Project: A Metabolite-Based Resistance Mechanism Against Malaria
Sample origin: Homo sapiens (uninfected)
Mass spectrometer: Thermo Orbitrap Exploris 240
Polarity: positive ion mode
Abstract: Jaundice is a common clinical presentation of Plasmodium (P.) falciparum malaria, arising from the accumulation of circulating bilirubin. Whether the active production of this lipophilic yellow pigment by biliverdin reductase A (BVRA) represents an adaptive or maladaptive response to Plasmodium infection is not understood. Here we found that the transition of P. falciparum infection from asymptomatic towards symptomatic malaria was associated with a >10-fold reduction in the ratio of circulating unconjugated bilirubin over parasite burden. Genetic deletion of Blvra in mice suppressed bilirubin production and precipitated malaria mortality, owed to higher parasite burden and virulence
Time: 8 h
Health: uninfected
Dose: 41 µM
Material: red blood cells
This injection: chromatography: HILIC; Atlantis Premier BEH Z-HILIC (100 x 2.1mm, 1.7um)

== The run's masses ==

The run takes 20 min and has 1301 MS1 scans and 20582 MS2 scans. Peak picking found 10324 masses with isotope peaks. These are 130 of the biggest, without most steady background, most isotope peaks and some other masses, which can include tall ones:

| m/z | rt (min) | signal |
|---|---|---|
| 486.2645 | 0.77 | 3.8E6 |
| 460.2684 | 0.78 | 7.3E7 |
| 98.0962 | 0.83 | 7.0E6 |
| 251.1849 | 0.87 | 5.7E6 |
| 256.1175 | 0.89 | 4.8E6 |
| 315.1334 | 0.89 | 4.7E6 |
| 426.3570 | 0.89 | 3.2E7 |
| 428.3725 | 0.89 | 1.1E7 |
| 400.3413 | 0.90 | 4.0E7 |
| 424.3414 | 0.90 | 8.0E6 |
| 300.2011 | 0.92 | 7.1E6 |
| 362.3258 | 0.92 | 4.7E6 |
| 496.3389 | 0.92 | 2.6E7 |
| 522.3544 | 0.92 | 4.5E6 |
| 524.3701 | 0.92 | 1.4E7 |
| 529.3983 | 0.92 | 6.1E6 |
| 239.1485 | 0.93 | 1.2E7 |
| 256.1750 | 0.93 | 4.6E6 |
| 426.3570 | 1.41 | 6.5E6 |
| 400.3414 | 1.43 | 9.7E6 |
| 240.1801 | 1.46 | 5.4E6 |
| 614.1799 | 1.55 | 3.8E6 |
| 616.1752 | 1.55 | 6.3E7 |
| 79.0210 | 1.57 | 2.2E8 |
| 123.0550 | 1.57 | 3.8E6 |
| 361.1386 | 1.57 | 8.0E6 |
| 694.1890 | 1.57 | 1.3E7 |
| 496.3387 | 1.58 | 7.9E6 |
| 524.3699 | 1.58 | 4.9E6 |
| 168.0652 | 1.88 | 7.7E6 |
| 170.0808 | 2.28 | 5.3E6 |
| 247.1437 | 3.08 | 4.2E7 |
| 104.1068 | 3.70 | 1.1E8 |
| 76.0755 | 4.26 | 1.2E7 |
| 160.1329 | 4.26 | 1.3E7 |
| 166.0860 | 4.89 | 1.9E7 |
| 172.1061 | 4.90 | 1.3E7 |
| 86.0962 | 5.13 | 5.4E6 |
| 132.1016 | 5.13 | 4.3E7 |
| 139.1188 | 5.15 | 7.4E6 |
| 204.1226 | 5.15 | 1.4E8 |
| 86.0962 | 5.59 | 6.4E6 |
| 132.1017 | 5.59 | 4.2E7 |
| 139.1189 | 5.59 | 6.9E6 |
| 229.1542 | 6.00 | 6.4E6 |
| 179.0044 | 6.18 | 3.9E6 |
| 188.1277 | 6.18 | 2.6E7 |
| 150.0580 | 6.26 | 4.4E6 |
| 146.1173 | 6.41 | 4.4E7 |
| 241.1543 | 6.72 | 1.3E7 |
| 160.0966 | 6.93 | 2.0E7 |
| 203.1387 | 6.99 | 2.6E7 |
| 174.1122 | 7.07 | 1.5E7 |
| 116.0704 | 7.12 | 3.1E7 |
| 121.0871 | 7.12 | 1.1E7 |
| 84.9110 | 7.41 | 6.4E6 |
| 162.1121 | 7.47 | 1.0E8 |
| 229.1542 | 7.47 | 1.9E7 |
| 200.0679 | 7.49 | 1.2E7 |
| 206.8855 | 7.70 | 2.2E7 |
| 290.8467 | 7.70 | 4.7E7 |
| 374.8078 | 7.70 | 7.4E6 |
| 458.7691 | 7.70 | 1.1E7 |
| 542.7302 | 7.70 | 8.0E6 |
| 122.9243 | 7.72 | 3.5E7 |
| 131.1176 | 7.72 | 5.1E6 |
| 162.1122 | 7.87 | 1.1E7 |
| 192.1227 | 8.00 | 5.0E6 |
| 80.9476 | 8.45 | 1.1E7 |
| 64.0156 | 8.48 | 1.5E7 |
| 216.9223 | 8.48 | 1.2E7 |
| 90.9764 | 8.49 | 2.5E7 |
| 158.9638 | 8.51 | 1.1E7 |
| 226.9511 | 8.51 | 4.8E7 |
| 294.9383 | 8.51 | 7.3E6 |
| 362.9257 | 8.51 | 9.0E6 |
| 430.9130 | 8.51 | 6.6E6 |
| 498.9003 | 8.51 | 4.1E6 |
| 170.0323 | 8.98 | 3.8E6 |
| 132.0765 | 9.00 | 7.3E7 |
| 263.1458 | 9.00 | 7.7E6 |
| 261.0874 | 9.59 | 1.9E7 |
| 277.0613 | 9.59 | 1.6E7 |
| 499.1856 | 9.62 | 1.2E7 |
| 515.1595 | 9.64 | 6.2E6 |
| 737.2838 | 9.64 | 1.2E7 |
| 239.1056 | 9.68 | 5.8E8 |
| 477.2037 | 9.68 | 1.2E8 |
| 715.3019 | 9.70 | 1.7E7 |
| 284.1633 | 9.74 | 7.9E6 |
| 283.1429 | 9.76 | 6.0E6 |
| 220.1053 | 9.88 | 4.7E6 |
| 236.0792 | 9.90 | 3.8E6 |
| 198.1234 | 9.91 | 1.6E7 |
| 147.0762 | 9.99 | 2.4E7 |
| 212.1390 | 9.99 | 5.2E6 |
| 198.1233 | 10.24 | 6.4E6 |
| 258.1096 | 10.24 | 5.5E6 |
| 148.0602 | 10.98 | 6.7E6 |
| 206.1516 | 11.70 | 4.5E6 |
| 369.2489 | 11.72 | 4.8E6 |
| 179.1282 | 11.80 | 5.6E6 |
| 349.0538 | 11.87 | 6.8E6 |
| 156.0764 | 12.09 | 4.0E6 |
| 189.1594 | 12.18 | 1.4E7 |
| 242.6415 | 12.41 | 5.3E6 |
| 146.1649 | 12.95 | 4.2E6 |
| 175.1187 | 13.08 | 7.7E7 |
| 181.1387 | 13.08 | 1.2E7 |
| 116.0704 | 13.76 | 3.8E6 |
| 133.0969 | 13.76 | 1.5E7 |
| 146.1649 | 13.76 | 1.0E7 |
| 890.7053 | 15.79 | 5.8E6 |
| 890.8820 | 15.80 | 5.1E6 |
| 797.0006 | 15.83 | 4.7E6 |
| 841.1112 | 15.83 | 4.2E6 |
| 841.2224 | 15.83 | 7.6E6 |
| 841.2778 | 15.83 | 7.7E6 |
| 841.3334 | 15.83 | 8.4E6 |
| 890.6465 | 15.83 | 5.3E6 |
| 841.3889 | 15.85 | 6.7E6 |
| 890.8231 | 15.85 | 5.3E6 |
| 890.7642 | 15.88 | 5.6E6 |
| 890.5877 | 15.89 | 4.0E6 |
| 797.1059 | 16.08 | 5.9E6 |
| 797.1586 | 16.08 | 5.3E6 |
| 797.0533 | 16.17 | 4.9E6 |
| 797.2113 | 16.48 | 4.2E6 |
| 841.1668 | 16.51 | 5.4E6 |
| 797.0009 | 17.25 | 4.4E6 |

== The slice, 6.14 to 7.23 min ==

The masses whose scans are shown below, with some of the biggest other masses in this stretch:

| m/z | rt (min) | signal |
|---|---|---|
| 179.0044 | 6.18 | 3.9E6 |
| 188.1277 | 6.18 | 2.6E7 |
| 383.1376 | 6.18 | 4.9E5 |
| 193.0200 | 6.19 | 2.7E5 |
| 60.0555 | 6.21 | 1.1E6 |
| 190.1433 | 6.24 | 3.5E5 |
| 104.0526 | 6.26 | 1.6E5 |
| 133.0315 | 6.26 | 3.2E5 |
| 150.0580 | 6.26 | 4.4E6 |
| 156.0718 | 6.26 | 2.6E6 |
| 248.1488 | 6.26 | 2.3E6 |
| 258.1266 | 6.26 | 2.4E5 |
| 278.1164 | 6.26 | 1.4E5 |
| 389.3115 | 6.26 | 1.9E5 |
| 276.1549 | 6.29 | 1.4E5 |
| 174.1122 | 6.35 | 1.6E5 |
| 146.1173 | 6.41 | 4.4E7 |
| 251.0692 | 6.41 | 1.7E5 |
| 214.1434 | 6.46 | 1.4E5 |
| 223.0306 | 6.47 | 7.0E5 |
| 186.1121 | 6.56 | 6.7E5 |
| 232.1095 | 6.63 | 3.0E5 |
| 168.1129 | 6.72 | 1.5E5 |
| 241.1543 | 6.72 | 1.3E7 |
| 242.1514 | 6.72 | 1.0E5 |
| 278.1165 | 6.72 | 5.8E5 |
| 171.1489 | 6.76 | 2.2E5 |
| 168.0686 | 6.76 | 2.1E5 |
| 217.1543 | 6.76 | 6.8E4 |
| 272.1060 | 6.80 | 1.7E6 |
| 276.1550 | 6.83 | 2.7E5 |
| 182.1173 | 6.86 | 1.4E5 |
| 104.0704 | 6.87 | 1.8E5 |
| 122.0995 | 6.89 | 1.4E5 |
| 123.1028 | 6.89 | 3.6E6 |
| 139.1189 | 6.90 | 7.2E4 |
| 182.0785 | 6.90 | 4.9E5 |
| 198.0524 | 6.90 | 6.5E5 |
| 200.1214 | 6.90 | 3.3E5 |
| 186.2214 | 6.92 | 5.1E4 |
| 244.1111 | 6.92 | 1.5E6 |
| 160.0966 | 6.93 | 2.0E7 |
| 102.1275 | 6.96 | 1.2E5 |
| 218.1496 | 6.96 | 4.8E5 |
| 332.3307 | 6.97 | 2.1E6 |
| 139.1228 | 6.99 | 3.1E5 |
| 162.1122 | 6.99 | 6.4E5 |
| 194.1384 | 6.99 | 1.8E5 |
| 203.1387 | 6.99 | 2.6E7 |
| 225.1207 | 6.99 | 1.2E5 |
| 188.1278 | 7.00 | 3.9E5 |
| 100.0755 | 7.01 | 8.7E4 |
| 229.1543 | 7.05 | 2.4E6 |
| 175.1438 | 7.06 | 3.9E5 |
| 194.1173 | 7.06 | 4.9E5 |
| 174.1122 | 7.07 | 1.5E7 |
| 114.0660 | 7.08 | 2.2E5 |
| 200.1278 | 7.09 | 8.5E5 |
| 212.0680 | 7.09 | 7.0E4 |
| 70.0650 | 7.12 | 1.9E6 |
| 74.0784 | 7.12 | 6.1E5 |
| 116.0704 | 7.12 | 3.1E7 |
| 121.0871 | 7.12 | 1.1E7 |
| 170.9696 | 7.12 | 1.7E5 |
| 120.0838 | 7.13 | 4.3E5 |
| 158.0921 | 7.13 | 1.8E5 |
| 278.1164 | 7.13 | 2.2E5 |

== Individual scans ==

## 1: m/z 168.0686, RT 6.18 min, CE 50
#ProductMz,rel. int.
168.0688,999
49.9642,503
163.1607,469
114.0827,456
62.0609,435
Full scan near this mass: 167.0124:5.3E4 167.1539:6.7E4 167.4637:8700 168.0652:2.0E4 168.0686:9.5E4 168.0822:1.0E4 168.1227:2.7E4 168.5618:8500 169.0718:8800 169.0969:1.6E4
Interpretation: Ion formula probably C5H14NO3S+. This scan alone may not settle the call.

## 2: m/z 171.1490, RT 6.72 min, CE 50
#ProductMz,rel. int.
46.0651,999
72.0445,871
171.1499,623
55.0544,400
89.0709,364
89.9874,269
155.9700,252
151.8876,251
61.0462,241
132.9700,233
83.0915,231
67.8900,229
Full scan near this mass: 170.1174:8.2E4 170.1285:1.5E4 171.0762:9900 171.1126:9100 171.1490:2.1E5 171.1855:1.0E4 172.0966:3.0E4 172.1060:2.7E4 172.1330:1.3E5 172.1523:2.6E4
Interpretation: [M+H]+ of C9H18N2O, probably 3-Cyclohexyl-1,1-dimethylurea, CN(C)C(=O)NC1CCCCC1. Class: Organic carbonic acids and derivatives. This scan alone may not settle the call.
Structure candidates for C9H18N2O [M+H]+, most likely first: 86% 3-Cyclohexyl-1,1-dimethylurea, CN(C)C(=O)NC1CCCCC1; 14% other
Peaks: 46.0651: C2H8N+ (loss of C7H11NO); 55.0544: C4H7+ (loss of C5H12N2O); 72.0445: C3H6NO+ (loss of C6H13N); 89.0709: C3H9N2O+ (loss of C6H10); 171.1499: C9H19N2O+ (precursor)

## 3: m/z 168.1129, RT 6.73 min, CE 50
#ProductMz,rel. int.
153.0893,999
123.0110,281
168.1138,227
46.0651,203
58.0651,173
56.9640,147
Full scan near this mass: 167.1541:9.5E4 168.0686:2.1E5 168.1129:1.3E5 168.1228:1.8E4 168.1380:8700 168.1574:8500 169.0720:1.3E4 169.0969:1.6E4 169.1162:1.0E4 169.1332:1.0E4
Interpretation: Ion C8H14N3O+, likely [M+H]+ of C8H13N3O; structure open. The spectrum may be mixed.
Peaks: 46.0651: C2H8N+ (loss of C6H6N2O); 58.0651: C3H8N+ (loss of C5H6N2O); 153.0893: C7H11N3O+•; 168.1138: C8H14N3O+ (precursor)

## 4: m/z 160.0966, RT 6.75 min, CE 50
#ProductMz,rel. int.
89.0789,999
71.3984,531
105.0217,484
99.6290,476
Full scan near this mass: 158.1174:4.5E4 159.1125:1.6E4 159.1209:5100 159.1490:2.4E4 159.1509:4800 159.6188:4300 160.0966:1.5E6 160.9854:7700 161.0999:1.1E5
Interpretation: Ion formula C7H14NO3+; adduct and structure open. This scan alone may not settle the call. Some main peaks are unassigned, so the spectrum may be mixed.

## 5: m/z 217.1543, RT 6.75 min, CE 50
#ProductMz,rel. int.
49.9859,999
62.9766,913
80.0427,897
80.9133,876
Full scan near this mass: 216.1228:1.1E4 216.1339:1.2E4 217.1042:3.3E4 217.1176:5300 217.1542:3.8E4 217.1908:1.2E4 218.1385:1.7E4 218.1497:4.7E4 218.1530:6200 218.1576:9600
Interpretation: Ion formula probably C10H21N2O3+. This scan alone may not settle the call. Some main peaks are unassigned, so the spectrum may be mixed. The spectrum may be mixed.

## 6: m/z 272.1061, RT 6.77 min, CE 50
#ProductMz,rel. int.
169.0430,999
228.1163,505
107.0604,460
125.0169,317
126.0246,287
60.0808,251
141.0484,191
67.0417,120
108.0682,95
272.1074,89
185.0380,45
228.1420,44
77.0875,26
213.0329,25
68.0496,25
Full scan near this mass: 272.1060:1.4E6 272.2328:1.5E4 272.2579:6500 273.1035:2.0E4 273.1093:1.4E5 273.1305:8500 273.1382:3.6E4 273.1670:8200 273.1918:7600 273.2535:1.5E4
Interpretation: Ion formula C11H18N3O3S+; adduct and structure open.
Peaks: 60.0808: C3H10N+; 107.0604: C6H7N2+ (loss of C5H11NO3S); 125.0169: C5H5N2S+ (loss of C6H13NO3); 126.0246: C5H6N2S+•; 141.0484: C6H9N2S+ (loss of C5H9NO3); 169.0430: C7H9N2OS+ (loss of C4H9NO2); 185.0380: C7H9N2O2S+ (loss of C4H9NO); 228.1163: C10H18N3OS+ (loss of CO2); 272.1074: C11H18N3O3S+ (precursor)

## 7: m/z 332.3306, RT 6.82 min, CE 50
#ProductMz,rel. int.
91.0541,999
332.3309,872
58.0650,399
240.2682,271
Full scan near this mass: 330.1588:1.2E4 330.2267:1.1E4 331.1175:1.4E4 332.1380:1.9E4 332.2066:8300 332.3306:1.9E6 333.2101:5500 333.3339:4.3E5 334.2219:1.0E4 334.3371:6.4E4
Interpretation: Ion formula C23H42N+; adduct and structure open. Class: Benzene and substituted derivatives.
Peaks: 58.0650: C3H8N+; 91.0541: C7H7+; 240.2682: C16H34N+ (loss of C7H8); 332.3309: C23H42N+ (precursor)

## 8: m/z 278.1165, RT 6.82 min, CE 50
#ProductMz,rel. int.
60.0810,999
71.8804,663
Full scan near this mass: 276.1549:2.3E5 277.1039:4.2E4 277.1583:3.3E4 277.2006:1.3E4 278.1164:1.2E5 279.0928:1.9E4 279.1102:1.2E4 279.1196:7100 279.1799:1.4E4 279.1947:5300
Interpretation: Ion formula probably C10H20N3O4S+. This scan alone may not settle the call.
Peaks: 60.0810: C3H10N+

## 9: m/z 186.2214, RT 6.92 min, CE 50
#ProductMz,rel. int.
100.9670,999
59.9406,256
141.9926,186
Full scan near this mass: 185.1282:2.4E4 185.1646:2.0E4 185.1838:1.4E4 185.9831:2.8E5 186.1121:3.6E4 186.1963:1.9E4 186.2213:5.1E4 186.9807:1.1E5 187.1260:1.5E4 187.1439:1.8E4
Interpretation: Ion formula probably C12H28N+. Some main peaks are unassigned, so the spectrum may be mixed. The spectrum may be mixed.

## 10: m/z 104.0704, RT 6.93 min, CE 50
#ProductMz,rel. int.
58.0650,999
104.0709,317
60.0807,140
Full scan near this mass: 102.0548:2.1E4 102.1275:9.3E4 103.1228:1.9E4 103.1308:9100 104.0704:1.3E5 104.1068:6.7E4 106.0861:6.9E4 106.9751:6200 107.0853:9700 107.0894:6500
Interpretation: Ion C4H10NO2+, likely [M+H]+ of C4H9NO2; structure open. Class: Carboxylic acids and derivatives.
Structure candidates for C4H9NO2 [M+H]+, most likely first: 28% 2-aminobutyric acid, CCC(N)C(=O)O; 4% Dimethylglycine, CN(C)CC(=O)O; 3% N-Ethylglycine, CCNCC(=O)O; 65% other
Peaks: 58.0650: C3H8N+ (loss of CH2O2); 60.0807: C3H10N+ (loss of CO2); 104.0709: C4H10NO2+ (precursor)

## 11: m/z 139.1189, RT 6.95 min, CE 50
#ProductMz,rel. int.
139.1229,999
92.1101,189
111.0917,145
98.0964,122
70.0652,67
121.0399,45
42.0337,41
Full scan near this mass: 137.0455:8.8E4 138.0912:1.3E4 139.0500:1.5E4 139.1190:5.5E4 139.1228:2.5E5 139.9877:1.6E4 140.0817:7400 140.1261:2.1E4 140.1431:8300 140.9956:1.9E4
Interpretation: No annotation. The spectrum may be mixed.

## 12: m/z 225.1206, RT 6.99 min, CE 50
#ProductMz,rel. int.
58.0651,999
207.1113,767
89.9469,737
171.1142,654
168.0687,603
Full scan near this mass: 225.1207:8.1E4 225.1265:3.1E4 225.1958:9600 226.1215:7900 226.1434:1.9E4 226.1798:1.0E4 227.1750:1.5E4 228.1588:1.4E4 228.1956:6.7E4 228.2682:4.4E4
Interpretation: Ion formula C9H18N2NaO3+; adduct and structure open. This ion alone may not settle the call.

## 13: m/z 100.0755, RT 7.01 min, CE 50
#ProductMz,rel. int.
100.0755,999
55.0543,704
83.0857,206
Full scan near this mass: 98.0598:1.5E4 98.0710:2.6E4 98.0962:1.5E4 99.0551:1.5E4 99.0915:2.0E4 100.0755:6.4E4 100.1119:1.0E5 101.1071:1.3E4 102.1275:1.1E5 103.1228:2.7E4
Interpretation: Ion formula C5H10NO+; adduct and structure open. May be an in-source fragment.
Peaks: 55.0543: C4H7+ (loss of CH3NO); 100.0755: C5H10NO+ (precursor)

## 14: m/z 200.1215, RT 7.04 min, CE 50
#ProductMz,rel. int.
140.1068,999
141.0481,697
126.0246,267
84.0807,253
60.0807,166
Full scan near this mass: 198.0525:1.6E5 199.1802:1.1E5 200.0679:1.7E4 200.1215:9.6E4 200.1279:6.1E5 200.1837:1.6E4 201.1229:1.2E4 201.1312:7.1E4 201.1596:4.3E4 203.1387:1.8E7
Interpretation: Mass differences fit C3H9N to 141.0481. Small ions: 84.0807 C5H10N+, 60.0807 C3H10N+. Commonly read as 84.0807 (lysine or pipecolate immonium), though other structures fit. The spectrum may be mixed.

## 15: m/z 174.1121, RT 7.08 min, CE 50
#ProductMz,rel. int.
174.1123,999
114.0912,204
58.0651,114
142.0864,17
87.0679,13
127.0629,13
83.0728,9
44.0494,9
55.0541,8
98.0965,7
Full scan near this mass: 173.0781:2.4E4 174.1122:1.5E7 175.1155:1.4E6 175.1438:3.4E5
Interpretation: Ion formula C8H16NO3+; adduct and structure open.
Peaks: 44.0494: C2H6N+ (loss of C6H10O3); 58.0651: C3H8N+ (loss of C5H8O3); 114.0912: C6H12NO+ (loss of C2H4O2); 142.0864: C7H12NO2+ (loss of CH4O); 174.1123: C8H16NO3+ (precursor)

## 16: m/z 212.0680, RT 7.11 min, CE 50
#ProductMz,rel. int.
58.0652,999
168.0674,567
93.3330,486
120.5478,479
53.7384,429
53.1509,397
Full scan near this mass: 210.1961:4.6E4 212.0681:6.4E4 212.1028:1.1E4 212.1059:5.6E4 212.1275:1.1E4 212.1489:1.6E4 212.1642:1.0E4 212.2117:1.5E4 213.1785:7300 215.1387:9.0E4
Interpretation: Ion formula C8H15KNO3+; adduct and structure open. This ion alone may not settle the call. Some main peaks are unassigned, so the spectrum may be mixed. The spectrum may be mixed.

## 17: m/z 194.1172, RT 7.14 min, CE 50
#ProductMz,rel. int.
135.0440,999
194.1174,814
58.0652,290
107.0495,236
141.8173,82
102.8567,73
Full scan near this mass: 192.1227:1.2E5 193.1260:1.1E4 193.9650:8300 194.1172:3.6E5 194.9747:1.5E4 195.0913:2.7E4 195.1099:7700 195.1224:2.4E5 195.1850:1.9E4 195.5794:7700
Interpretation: Mass differences fit C3H9N to 135.0440. Small ions: 107.0495 C7H7O+, 58.0652 C3H8N+.

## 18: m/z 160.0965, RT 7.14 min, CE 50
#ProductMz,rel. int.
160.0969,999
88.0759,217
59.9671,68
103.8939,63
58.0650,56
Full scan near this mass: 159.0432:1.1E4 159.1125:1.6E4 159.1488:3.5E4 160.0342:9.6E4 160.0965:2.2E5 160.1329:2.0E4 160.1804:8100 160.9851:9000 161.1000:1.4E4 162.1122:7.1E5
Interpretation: Ion C7H14NO3+, likely [M+H]+ of C7H13NO3; structure open.
Structure candidates, most likely first: 10% 4-hydroxy-1,1-dimethyl-3-pyrrolidin-1-iumcarboxylic acid, C[N+]1(C)CC(O)C(C(=O)O)C1 as [M]+; 4% ethyl morpholine-4-carboxylate, CCOC(=O)N1CCOCC1 as [M+H]+; 86% other
Peaks: 58.0650: C3H8N+ (loss of C4H6O3); 88.0759: C4H10NO+ (loss of C3H4O2); 160.0969: C7H14NO3+ (precursor)

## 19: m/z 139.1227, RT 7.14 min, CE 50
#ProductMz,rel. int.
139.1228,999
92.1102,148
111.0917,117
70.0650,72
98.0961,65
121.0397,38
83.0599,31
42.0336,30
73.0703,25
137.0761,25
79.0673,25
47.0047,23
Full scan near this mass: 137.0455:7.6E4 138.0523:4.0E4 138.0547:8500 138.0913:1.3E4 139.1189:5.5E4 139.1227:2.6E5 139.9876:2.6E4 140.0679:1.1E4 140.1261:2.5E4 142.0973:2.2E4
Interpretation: Ion formula C8H15N2+; adduct and structure open.
Peaks: 42.0336: C2H4N+ (loss of C6H11N); 70.0650: C4H8N+ (loss of C4H7N); 83.0599: C4H7N2+ (loss of C4H8); 98.0961: C6H12N+ (loss of C2H3N); 111.0917: C6H11N2+ (loss of C2H4); 139.1228: C8H15N2+ (precursor)

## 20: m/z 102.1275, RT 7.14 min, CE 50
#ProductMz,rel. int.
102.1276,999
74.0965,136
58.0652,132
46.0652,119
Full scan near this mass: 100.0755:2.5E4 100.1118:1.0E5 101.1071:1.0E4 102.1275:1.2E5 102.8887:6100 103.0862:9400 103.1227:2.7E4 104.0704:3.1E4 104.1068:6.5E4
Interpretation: [M+H]+ of C6H15N, probably Triethylamine, CCN(CC)CC.
Structure candidates for C6H15N [M+H]+, most likely first: 71% Triethylamine, CCN(CC)CC; 29% other
Peaks: 46.0652: C2H8N+ (loss of C4H8); 58.0652: C3H8N+ (loss of C3H8); 74.0965: C4H12N+ (loss of C2H4); 102.1276: C6H16N+ (precursor)

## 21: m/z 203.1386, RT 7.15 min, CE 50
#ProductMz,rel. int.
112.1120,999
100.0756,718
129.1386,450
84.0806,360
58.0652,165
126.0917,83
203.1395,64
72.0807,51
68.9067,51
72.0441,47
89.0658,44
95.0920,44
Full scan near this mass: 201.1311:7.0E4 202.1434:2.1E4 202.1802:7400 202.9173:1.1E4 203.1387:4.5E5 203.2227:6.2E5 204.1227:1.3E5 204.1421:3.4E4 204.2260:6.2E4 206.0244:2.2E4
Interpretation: Tentatively N-Acetylisoputreanine, CC(=O)NCCCNCCCC(=O)O (C9H18N2O3, [M+H]+). Class: Carboxylic acids and derivatives. The spectrum may be mixed.
Structure candidates for C9H18N2O3 [M+H]+, most likely first: 57% N-Acetylisoputreanine, CC(=O)NCCCNCCCC(=O)O; 43% other
Peaks: 58.0652: C3H8N+ (loss of C6H11NO3); 72.0441: C3H6NO+ (loss of C6H13NO2); 72.0807: C4H10N+ (loss of C5H9NO3); 84.0806: C5H10N+ (loss of C4H9NO3); 100.0756: C5H10NO+ (loss of C4H9NO2); 112.1120: C7H14N+ (loss of C2H5NO3); 126.0917: C7H12NO+ (loss of C2H7NO2); 129.1386: C7H17N2+ (loss of C2H2O3); 203.1395: C9H19N2O3+ (precursor)

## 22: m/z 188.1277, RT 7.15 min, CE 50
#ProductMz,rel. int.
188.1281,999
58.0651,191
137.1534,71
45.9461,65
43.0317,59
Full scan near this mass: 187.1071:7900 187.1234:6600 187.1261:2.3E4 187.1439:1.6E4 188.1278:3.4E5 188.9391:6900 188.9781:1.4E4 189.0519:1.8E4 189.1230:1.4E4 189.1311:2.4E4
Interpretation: Ion C9H18NO3+, likely [M+H]+ of C9H17NO3; structure open.

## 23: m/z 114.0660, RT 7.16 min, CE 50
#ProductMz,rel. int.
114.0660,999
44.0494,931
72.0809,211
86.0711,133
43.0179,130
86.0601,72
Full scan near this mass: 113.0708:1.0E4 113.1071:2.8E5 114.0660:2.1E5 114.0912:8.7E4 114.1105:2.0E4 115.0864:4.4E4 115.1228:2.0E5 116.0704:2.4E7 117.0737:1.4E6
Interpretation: [M+H]+ of C4H7N3O, probably Creatinine, CN1CC(=O)NC1=N. Class: Carboxylic acids and derivatives.
Structure candidates for C4H7N3O [M+H]+, most likely first: 87% Creatinine, CN1CC(=O)NC1=N; 13% other
Peaks: 43.0179: C2H3O+ (loss of C2H5N3); 44.0494: C2H6N+ (loss of C2H2N2O); 86.0711: C3H8N3+ (loss of CO); 114.0660: C4H8N3O+ (precursor)

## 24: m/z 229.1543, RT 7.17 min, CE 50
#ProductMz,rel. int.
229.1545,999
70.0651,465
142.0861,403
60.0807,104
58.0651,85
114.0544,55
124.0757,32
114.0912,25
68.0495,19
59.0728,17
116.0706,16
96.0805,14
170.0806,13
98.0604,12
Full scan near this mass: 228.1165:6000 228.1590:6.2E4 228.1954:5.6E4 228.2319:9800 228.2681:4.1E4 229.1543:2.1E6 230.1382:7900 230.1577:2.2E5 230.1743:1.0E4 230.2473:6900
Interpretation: [M]+ of C11H21N2O3, probably Tmap, CC(C(=O)N1CCCC1C(=O)[O-])[N+](C)(C)C. Class: Carboxylic acids and derivatives.
Structure candidates for C11H20N2O3 [M]+, most likely first: 70% Tmap, CC(C(=O)N1CCCC1C(=O)[O-])[N+](C)(C)C; 30% other
Peaks: 58.0651: C3H8N+ (loss of C8H13NO3); 60.0807: C3H10N+ protonated trimethylamine; 68.0495: C4H6N+ (loss of C7H15NO3); 70.0651: C4H8N+ pyrrolinium (proline/pyrrolidine immonium); 114.0544: C5H8NO2+ (loss of C6H13NO); 114.0912: C6H12NO+ (loss of C5H9NO2); 124.0757: C7H10NO+ (loss of C4H11NO2); 142.0861: C7H12NO2+ (loss of C4H9NO); 229.1545: C11H21N2O3+ (precursor)

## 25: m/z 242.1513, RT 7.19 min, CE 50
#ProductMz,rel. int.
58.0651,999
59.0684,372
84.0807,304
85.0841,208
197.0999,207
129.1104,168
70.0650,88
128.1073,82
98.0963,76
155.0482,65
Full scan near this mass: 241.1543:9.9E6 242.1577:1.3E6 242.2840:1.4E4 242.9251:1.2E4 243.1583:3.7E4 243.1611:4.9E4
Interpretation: Small ions: 128.1073 C7H14NO+, 98.0963 C6H12N+, 84.0807 C5H10N+, 70.0650 C4H8N+, 58.0651 C3H8N+. Commonly read as 84.0807 (lysine or pipecolate immonium), though other structures fit. The spectrum may be mixed.

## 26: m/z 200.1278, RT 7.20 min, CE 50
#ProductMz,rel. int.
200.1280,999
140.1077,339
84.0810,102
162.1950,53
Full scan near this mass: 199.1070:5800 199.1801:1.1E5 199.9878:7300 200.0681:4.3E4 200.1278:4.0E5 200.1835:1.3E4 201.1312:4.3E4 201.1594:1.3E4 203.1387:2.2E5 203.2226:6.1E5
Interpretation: Ion formula C10H18NO3+; adduct and structure open. This scan alone may not settle the call.
Peaks: 84.0810: C5H10N+ (loss of C5H8O3); 140.1077: C8H14NO+ (loss of C2H4O2); 200.1280: C10H18NO3+ (precursor)

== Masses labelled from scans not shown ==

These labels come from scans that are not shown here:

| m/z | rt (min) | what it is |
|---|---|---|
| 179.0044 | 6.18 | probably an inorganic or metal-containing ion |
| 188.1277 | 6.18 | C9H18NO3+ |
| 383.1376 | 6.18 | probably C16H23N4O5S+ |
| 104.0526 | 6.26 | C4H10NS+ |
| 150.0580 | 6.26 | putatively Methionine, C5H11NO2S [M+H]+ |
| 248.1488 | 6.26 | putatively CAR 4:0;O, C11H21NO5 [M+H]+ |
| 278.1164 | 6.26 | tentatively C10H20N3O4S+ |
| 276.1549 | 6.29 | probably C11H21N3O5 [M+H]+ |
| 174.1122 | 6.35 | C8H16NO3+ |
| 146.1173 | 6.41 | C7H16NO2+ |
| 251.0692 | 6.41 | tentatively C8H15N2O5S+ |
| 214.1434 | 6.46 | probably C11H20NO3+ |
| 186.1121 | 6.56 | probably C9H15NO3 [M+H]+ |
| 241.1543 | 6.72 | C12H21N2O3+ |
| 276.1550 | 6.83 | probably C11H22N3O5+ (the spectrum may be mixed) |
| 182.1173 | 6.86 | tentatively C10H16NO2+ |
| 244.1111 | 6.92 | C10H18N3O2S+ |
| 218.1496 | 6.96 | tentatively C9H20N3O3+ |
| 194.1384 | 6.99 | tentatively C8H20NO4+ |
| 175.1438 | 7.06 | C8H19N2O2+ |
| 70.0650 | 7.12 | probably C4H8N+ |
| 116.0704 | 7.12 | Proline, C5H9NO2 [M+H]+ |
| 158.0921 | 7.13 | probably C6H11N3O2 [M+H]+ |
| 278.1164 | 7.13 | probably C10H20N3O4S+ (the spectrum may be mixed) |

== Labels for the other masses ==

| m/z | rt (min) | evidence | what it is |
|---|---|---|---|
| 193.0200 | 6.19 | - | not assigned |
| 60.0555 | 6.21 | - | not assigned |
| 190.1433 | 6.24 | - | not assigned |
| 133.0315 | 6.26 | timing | probably [M+H-NH3]+ of the molecule that gives 150.0580 (putatively Methionine) |
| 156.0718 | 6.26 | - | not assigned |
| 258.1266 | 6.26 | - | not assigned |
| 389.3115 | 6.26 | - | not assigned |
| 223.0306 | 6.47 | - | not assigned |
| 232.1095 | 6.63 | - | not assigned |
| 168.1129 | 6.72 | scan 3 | probably C8H13N3O [M+H]+ (the spectrum may be mixed) |
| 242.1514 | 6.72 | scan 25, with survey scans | probably an isotope peak of 241.1543 |
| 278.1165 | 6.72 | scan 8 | tentatively C10H20N3O4S+ |
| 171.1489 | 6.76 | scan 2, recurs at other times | likely 3-Cyclohexyl-1,1-dimethylurea, C9H18N2O [M+H]+ (perhaps background, or a peak's tail) |
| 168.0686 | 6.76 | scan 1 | tentatively C5H14NO3S+ |
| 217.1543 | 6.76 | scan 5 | tentatively C10H21N2O3+ (the spectrum may be mixed) |
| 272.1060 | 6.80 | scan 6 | C11H18N3O3S+ |
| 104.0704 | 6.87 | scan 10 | probably C4H9NO2 [M+H]+ |
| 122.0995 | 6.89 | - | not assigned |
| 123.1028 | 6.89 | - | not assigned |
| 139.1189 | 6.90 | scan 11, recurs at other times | not assigned (perhaps background, or a peak's tail) |
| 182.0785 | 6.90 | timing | probably [M+Na]+ of the molecule that gives 160.0966 (C7H13NO3) |
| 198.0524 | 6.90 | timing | probably [M+K]+ of the molecule that gives 160.0966 (C7H13NO3) |
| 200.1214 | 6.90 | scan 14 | not assigned |
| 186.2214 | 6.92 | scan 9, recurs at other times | tentatively C12H28N+ (the spectrum may be mixed) (perhaps background, or a peak's tail) |
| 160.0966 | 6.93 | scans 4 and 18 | probably C7H13NO3 [M+H]+ |
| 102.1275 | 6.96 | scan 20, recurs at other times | likely Triethylamine, C6H15N [M+H]+, usually a lab contaminant (perhaps background, or a peak's tail) |
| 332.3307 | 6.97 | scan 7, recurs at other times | C23H42N+ (perhaps background, or a peak's tail) |
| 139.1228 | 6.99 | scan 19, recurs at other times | C8H15N2+ (perhaps background, or a peak's tail) |
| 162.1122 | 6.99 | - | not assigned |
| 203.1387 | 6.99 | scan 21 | tentatively N-Acetylisoputreanine, C9H18N2O3 [M+H]+ (the spectrum may be mixed) |
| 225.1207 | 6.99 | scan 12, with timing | probably [M+Na]+ of the molecule that gives 203.1387 (tentatively N-Acetylisoputreanine) |
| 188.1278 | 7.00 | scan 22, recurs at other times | probably C9H17NO3 [M+H]+ (perhaps background, or a peak's tail) |
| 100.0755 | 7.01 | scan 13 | C5H10NO+ |
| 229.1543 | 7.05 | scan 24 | likely Tmap, C11H21N2O3 [M]+ |
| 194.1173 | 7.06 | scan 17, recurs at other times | not assigned (perhaps background, or a peak's tail) |
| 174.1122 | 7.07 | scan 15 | C8H16NO3+ |
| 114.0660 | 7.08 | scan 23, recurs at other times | likely Creatinine, C4H7N3O [M+H]+ (perhaps background, or a peak's tail) |
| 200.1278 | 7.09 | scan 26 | probably C10H18NO3+ |
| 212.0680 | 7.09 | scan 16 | probably C8H15KNO3+ (the spectrum may be mixed) |
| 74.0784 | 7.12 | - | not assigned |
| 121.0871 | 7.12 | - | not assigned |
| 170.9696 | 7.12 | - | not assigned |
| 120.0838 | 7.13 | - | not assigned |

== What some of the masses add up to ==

- At 6.26 min, 2 masses probably come from one molecule, putatively Methionine (C5H11NO2S): 150.0580 [M+H]+ and 133.0315 [M+H-NH3]+.
- At 6.93 min, 3 masses probably come from one molecule, C7H13NO3: 160.0966 [M+H]+, 182.0785 [M+Na]+ and 198.0524 [M+K]+.
- At 6.99 min, 2 masses probably come from one molecule, tentatively N-Acetylisoputreanine (C9H18N2O3): 203.1387 [M+H]+ and 225.1207 [M+Na]+.